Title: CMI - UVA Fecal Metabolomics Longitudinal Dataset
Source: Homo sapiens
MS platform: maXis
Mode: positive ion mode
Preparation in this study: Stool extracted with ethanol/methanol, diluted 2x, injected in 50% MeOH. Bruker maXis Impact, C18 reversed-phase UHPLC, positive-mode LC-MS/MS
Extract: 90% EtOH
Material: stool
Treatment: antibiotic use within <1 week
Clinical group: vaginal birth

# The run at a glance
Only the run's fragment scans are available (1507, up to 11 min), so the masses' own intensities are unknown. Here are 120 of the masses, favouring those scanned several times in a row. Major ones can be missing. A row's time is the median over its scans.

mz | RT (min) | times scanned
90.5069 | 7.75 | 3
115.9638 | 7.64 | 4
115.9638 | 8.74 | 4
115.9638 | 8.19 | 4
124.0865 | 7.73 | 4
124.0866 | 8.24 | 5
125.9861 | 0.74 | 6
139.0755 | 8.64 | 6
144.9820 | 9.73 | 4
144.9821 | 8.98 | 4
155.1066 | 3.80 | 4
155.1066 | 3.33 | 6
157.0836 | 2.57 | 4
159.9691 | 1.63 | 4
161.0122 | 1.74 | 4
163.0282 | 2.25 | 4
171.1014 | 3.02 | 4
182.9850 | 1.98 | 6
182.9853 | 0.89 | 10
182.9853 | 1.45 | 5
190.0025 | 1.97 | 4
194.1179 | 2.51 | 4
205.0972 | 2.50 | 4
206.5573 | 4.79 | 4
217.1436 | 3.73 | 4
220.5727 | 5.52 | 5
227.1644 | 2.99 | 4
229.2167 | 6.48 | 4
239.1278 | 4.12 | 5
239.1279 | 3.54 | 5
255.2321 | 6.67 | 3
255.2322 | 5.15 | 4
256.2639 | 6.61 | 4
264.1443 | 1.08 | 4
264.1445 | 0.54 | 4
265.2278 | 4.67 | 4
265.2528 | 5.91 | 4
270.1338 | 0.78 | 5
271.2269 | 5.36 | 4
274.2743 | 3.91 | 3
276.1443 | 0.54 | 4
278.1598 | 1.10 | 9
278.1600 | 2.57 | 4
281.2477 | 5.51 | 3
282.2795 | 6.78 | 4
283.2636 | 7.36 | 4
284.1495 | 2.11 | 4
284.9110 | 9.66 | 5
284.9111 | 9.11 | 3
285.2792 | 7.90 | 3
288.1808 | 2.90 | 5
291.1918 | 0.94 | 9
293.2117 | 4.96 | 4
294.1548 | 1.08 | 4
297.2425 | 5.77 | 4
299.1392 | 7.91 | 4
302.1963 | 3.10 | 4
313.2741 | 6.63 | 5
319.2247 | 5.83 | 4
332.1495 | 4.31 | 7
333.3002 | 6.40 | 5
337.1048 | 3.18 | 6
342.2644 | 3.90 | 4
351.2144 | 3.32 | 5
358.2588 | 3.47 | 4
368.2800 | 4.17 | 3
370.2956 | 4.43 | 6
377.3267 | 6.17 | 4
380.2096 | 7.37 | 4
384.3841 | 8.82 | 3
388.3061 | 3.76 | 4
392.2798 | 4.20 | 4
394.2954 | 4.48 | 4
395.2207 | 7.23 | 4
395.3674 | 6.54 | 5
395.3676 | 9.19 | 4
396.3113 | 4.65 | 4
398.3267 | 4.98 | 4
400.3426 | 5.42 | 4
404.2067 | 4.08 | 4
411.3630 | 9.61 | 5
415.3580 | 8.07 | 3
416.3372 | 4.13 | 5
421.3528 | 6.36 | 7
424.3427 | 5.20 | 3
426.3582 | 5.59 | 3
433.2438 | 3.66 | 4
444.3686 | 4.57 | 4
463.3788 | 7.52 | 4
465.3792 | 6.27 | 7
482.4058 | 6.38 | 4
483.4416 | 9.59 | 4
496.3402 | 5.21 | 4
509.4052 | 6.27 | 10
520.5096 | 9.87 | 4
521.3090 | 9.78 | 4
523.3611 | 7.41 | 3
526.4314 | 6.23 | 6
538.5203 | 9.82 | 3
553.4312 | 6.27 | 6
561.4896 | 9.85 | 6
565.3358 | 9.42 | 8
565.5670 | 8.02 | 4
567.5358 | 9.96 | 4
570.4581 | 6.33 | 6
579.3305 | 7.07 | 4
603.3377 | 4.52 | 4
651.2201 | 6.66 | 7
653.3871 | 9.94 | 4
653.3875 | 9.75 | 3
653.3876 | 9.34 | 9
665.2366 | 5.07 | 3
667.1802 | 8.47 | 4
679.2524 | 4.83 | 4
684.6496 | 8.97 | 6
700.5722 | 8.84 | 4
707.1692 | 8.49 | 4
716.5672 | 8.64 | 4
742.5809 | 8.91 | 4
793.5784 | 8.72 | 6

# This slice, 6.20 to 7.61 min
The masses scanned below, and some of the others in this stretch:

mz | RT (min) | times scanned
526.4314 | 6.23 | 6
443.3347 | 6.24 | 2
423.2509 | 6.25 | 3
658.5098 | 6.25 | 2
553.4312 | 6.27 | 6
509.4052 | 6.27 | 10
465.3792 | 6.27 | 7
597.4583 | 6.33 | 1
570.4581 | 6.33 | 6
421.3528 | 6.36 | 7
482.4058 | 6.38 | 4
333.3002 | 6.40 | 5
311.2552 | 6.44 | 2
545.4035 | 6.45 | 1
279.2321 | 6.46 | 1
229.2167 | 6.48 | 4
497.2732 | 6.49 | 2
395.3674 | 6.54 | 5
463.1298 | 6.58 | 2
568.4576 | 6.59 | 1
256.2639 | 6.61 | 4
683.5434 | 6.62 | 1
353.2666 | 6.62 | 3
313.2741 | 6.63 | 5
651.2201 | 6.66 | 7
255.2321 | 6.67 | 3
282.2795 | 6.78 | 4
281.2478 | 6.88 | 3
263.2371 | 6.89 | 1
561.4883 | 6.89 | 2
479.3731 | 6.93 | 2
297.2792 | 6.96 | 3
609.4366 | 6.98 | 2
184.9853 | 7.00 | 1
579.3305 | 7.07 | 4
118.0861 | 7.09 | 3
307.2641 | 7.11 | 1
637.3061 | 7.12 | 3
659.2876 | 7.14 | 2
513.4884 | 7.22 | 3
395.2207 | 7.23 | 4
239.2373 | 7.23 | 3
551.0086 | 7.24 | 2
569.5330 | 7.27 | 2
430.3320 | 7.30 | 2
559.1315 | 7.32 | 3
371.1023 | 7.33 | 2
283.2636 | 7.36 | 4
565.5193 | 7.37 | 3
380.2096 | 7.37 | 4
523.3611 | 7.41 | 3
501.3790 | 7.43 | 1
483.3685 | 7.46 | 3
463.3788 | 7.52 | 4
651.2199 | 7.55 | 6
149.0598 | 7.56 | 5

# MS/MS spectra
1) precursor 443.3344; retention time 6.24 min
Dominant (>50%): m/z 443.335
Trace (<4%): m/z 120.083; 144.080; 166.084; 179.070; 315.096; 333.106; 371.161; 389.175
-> Composition C23H48NaO6+; not identified further. This ion alone may not settle the call.

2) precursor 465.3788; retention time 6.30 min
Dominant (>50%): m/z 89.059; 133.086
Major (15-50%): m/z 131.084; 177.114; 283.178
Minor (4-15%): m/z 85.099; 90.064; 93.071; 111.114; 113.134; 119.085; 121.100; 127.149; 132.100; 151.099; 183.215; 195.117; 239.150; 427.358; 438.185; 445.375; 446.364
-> Likely formula C25H52O7 ([M+H]+, ion C25H53O7+). Class: Organooxygen compounds.
Peak assignments:
- 239.150 C10H23O6+
- 127.149 C9H19+
- 119.085 C9H11+
Structure candidates for C25H52O7 [M+H]+, most likely first:
- CCCCCCCCCCCCCOCCOCCOCCOCCOCCOCCO: 39%
- CCCCCCC(CCCCC)COCCOCCOCCOCCOCCOCCO: 3%
- CCCCCCCCC(CCCC)OCCOCCOCCOCCOCCOCCO: 3%
- other: 55%

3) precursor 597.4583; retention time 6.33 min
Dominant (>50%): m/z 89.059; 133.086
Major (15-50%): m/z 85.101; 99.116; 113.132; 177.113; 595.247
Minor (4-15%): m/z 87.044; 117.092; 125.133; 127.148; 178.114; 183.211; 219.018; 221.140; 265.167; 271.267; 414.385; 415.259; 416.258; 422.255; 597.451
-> Likely formula C31H64O10 ([M+H]+, ion C31H65O10+). Class: Organooxygen compounds.
Peak assignments:
- 597.451 C31H65O10+ (precursor)
- 183.211 C13H27+
- 177.113 C8H17O4+
- 133.086 C6H13O3+
- 127.148 C9H19+
- 125.133 C9H17+
- 113.132 C8H17+
- 89.059 C4H9O2+
- 87.044 C4H7O2+
- 85.101 C6H13+
Structure candidates for C31H64O10 [M+H]+, most likely first:
- CCCCCCCCCCCCCOCCOCCOCCOCCOCCOCCOCCOCCOCCO: 35%
- CCCCCCCCCCC(C)COCCOCCOCCOCCOCCOCCOCCOCCOCCO: 4%
- CC(C)CCCCCCCCCCOCCOCCOCCOCCOCCOCCOCCOCCOCCO: 4%
- CCCCCCCC(CCCCC)OCCOCCOCCOCCOCCOCCOCCOCCOCCO: 3%
- other: 54%

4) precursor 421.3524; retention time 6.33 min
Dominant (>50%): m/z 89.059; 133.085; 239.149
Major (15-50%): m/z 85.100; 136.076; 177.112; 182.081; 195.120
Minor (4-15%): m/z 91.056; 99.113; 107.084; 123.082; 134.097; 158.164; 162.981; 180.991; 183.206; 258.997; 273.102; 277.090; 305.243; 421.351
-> Likely formula C23H48O6 ([M+H]+, ion C23H49O6+). Class: Organooxygen compounds.
Peak assignments:
- 421.351 C23H49O6+ (precursor)
- 239.149 C10H23O6+
Structure candidates for C23H48O6 [M+H]+, most likely first:
- 2-[2-[2-[2-(2-tridecoxyethoxy)ethoxy]ethoxy]ethoxy]ethanol, CCCCCCCCCCCCCOCCOCCOCCOCCOCCO: 39%
- CCCCCCCC(CCCCC)OCCOCCOCCOCCOCCO: 3%
- other: 58%

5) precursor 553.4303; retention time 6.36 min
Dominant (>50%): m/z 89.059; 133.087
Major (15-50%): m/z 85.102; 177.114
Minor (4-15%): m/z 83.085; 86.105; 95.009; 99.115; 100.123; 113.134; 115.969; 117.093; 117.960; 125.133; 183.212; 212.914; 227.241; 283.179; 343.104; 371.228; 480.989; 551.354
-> Best ion formula, uncertain: C29H61O9+. A better scan would help confirm this.
Peak assignments:
- 371.228 C16H35O9+
- 125.133 C9H17+
- 89.059 C4H9O2+
- 85.102 C6H13+
- 83.085 C6H11+

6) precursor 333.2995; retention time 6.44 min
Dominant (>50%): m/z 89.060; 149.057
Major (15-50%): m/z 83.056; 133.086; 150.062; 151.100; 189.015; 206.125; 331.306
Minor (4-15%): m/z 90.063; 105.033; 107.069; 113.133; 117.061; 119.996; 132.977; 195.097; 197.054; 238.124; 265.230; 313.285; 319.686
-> Composition C19H41O4+; not identified further. A better scan would help confirm this. Some main peaks are unassigned, so the spectrum may be mixed.

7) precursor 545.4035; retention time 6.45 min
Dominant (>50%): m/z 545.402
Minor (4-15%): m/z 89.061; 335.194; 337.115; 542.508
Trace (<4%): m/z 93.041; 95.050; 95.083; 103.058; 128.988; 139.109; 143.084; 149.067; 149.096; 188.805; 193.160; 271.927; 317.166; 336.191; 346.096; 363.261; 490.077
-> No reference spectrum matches. Formula: undetermined. Fragments with one fitting formula: 149.096 C10H13O+.

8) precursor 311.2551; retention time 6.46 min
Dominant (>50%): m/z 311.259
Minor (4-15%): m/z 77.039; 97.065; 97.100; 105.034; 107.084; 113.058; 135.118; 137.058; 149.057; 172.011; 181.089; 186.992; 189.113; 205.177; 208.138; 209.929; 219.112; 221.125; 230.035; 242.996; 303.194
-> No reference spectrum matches. Formula: undetermined. Fragments with one fitting formula: 97.065 C6H9O+, 77.039 C6H5+.

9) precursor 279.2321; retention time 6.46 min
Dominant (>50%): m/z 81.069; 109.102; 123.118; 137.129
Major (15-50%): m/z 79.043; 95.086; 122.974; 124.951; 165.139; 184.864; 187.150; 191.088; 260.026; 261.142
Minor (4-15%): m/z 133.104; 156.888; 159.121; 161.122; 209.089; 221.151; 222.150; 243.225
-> Composition C18H31O2+; not identified further.

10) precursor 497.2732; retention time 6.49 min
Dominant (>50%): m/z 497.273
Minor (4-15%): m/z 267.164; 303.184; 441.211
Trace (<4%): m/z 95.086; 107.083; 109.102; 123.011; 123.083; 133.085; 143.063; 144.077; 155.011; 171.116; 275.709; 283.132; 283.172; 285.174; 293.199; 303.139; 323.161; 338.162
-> Best ion formula, uncertain: C24H42NaO9+. This ion alone may not settle the call.

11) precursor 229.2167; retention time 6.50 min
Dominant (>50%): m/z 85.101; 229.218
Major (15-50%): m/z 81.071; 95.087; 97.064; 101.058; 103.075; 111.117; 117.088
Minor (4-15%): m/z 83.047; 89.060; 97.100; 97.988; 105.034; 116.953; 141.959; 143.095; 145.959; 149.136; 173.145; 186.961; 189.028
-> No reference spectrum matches. Formula: undetermined. Fragments with one fitting formula: 111.117 C8H15+, 103.075 C5H11O2+, 89.060 C4H9O2+, 85.101 C6H13+. Possible markers: 89.060 (polyethylene glycol unit).

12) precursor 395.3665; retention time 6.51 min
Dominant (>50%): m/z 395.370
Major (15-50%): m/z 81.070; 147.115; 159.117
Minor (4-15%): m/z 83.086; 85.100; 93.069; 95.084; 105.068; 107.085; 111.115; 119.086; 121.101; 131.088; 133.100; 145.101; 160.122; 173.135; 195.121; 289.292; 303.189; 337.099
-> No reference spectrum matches. Formula: undetermined. Fragments with one fitting formula: 159.117 C12H15+, 145.101 C11H13+, 121.101 C9H13+, 119.086 C9H11+, 81.070 C6H9+.

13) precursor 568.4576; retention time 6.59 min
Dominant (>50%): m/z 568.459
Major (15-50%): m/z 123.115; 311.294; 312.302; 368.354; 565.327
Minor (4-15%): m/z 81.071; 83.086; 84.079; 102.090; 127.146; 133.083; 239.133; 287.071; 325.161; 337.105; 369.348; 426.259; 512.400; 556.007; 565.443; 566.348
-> Best ion formula, uncertain: C33H62NO6+.

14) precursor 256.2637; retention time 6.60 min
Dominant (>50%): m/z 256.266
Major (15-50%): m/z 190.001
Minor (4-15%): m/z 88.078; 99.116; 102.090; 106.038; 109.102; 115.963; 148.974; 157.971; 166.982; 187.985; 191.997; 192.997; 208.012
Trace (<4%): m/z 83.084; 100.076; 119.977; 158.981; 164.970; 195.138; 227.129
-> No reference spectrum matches. Formula: undetermined. Fragments with one fitting formula: 100.076 C5H10NO+, 99.116 C7H15+.

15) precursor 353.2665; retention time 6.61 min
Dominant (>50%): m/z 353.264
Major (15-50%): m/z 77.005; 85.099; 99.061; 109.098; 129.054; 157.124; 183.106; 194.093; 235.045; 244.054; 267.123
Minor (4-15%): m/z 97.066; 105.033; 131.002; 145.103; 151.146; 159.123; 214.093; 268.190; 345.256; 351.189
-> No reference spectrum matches. Formula: undetermined. Fragments with one fitting formula: 129.054 C6H9O3+.

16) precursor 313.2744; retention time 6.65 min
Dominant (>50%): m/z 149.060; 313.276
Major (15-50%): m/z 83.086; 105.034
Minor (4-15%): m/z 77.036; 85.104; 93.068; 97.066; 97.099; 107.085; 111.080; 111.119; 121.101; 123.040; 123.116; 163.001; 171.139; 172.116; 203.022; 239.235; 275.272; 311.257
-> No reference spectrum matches. Formula: undetermined. Fragments with one fitting formula: 111.080 C7H11O+, 83.086 C6H11+.

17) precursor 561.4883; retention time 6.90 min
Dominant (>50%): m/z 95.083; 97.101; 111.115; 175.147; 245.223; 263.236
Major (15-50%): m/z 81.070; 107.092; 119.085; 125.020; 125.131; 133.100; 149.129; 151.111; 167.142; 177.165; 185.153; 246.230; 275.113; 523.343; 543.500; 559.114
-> Best ion formula, uncertain: C36H65O4+. Some main peaks are unassigned, so the spectrum may be mixed.

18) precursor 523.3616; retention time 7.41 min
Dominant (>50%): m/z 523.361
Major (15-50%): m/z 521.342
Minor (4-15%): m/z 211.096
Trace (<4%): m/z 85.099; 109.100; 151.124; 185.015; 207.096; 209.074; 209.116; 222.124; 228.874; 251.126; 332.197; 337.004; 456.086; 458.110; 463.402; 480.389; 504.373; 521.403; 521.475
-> Best ion formula, uncertain: C28H52NaO7+. A better scan would help confirm this.

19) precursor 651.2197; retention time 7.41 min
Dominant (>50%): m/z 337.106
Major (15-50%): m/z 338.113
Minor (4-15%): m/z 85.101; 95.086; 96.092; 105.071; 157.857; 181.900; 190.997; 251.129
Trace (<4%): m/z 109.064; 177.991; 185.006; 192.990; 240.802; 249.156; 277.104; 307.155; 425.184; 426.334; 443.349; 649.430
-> Best ion formula, uncertain: C36H36NaO10+.
Peak assignments:
- 338.113 C18H19NaO5+•
- 337.106 C20H17O5+
- 95.086 C7H11+
- 85.101 C6H13+

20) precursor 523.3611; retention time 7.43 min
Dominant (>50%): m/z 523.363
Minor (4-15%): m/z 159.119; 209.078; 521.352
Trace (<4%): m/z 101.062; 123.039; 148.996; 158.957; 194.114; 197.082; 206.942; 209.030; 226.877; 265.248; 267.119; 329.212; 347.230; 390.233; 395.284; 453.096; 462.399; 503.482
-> Best ion formula, uncertain: C28H52NaO7+. A better scan would help confirm this.

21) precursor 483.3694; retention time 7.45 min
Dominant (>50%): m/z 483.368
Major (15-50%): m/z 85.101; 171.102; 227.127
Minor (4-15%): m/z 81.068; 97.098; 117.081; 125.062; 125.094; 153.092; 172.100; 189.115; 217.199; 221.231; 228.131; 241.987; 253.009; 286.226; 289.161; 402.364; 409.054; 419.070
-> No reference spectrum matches. Formula: undetermined. Fragments with one fitting formula: 85.101 C6H13+.

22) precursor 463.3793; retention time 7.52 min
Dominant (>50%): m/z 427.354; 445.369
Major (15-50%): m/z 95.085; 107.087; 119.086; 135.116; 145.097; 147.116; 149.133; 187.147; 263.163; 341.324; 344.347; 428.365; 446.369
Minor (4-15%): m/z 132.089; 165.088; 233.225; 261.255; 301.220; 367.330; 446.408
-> Best ion formula, uncertain: C29H51O4+.

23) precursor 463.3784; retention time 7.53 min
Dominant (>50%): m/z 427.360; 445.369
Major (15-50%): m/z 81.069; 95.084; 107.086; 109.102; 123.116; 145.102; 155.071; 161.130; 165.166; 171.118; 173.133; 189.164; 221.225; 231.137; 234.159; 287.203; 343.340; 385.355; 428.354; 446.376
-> Best ion formula, uncertain: C29H51O4+.

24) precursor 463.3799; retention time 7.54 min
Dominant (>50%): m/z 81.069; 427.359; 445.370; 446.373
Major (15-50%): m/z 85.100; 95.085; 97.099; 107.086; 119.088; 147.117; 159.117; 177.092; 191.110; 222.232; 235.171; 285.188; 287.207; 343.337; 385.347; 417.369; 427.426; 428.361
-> Composition C29H51O4+; not identified further. A better scan would help confirm this.

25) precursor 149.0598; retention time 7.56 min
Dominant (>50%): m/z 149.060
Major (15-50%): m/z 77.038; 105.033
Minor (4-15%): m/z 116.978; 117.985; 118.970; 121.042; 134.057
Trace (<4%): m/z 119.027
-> [M+H]+ of C9H8O2; best candidate, uncertain: Cinnamic acid, O=C(O)C=Cc1ccccc1.
Peak assignments:
- 149.060 C9H9O2+ (precursor)
- 105.033 C7H5O+
- 77.038 C6H5+
Structure candidates for C9H8O2 [M+H]+, most likely first:
- Cinnamic acid, O=C(O)C=Cc1ccccc1: 56%
- Vinyl benzoate, C=COC(=O)c1ccccc1: 13%
- other: 31%

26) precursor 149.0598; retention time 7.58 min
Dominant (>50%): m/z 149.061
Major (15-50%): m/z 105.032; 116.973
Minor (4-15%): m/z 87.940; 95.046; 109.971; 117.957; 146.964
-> Likely formula C9H8O2 ([M+H]+, ion C9H9O2+).

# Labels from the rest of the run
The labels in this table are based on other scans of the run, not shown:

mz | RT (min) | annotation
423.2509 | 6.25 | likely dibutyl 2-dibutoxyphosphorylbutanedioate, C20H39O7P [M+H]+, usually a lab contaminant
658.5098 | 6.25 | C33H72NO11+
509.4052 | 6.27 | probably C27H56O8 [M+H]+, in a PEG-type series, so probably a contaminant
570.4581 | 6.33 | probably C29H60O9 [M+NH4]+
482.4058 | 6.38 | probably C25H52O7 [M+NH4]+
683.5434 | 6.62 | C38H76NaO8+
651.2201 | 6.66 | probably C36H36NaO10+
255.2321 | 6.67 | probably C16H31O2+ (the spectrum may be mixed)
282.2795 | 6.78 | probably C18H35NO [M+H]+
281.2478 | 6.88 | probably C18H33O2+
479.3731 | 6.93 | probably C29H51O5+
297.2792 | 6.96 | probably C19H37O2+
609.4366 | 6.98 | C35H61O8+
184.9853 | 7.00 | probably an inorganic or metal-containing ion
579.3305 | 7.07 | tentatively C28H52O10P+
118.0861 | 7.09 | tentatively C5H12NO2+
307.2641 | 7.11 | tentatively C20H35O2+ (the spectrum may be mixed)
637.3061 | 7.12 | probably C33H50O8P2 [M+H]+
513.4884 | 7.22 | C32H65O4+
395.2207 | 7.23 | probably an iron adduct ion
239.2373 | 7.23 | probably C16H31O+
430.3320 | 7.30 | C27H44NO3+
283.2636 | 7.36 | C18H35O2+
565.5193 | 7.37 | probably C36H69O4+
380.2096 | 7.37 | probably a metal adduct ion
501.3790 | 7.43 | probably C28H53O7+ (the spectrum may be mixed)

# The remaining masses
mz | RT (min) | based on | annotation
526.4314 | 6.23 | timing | probably [M+NH4]+ of the molecule that gives 509.4052 (C27H56O8), in a PEG-type series, so probably a contaminant
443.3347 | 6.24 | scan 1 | probably C23H48NaO6+
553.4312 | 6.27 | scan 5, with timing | probably [M+H]+ of the molecule that gives 570.4581 (C29H60O9)
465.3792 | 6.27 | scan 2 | probably C25H52O7 [M+H]+, in a PEG-type series, so probably a contaminant
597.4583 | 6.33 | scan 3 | probably C31H64O10 [M+H]+, in a PEG-type series, so probably a contaminant
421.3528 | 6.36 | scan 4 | probably C23H48O6 [M+H]+, in a PEG-type series, so probably a contaminant
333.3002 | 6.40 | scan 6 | probably C19H41O4+ (the spectrum may be mixed), in a PEG-type series, so probably a contaminant
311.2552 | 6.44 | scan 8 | no label
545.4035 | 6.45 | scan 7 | no label
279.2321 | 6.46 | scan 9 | probably C18H31O2+
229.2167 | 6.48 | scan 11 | no label
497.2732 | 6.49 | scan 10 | tentatively C24H42NaO9+
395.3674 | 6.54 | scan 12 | no label
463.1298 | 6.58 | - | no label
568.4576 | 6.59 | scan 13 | tentatively C33H62NO6+
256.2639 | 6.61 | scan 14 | no label
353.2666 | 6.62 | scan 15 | no label
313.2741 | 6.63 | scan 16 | no label
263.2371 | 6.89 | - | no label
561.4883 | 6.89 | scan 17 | tentatively C36H65O4+ (the spectrum may be mixed)
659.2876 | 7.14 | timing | probably [M+Na]+ of the molecule that gives 637.3061 (C33H50O8P2)
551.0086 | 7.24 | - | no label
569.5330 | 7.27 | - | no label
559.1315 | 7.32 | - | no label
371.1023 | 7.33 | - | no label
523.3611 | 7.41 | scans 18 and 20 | tentatively C28H52NaO7+
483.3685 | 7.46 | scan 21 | no label
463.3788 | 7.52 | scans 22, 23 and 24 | tentatively C29H51O4+
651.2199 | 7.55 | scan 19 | tentatively C36H36NaO10+
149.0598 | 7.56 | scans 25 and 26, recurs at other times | tentatively Cinnamic acid, C9H8O2 [M+H]+ (perhaps background, or a peak's tail)

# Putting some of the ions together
- At 6.27 min, 2 masses probably come from one molecule, C27H56O8, in a PEG-type series, so probably a contaminant: 509.4052 [M+H]+ and 526.4314 [M+NH4]+.
- At 6.33 min, 2 masses probably come from one molecule, C29H60O9: 570.4581 [M+NH4]+ and 553.4312 [M+H]+.
- At 7.12 min, 2 masses probably come from one molecule, C33H50O8P2: 637.3061 [M+H]+ and 659.2876 [M+Na]+.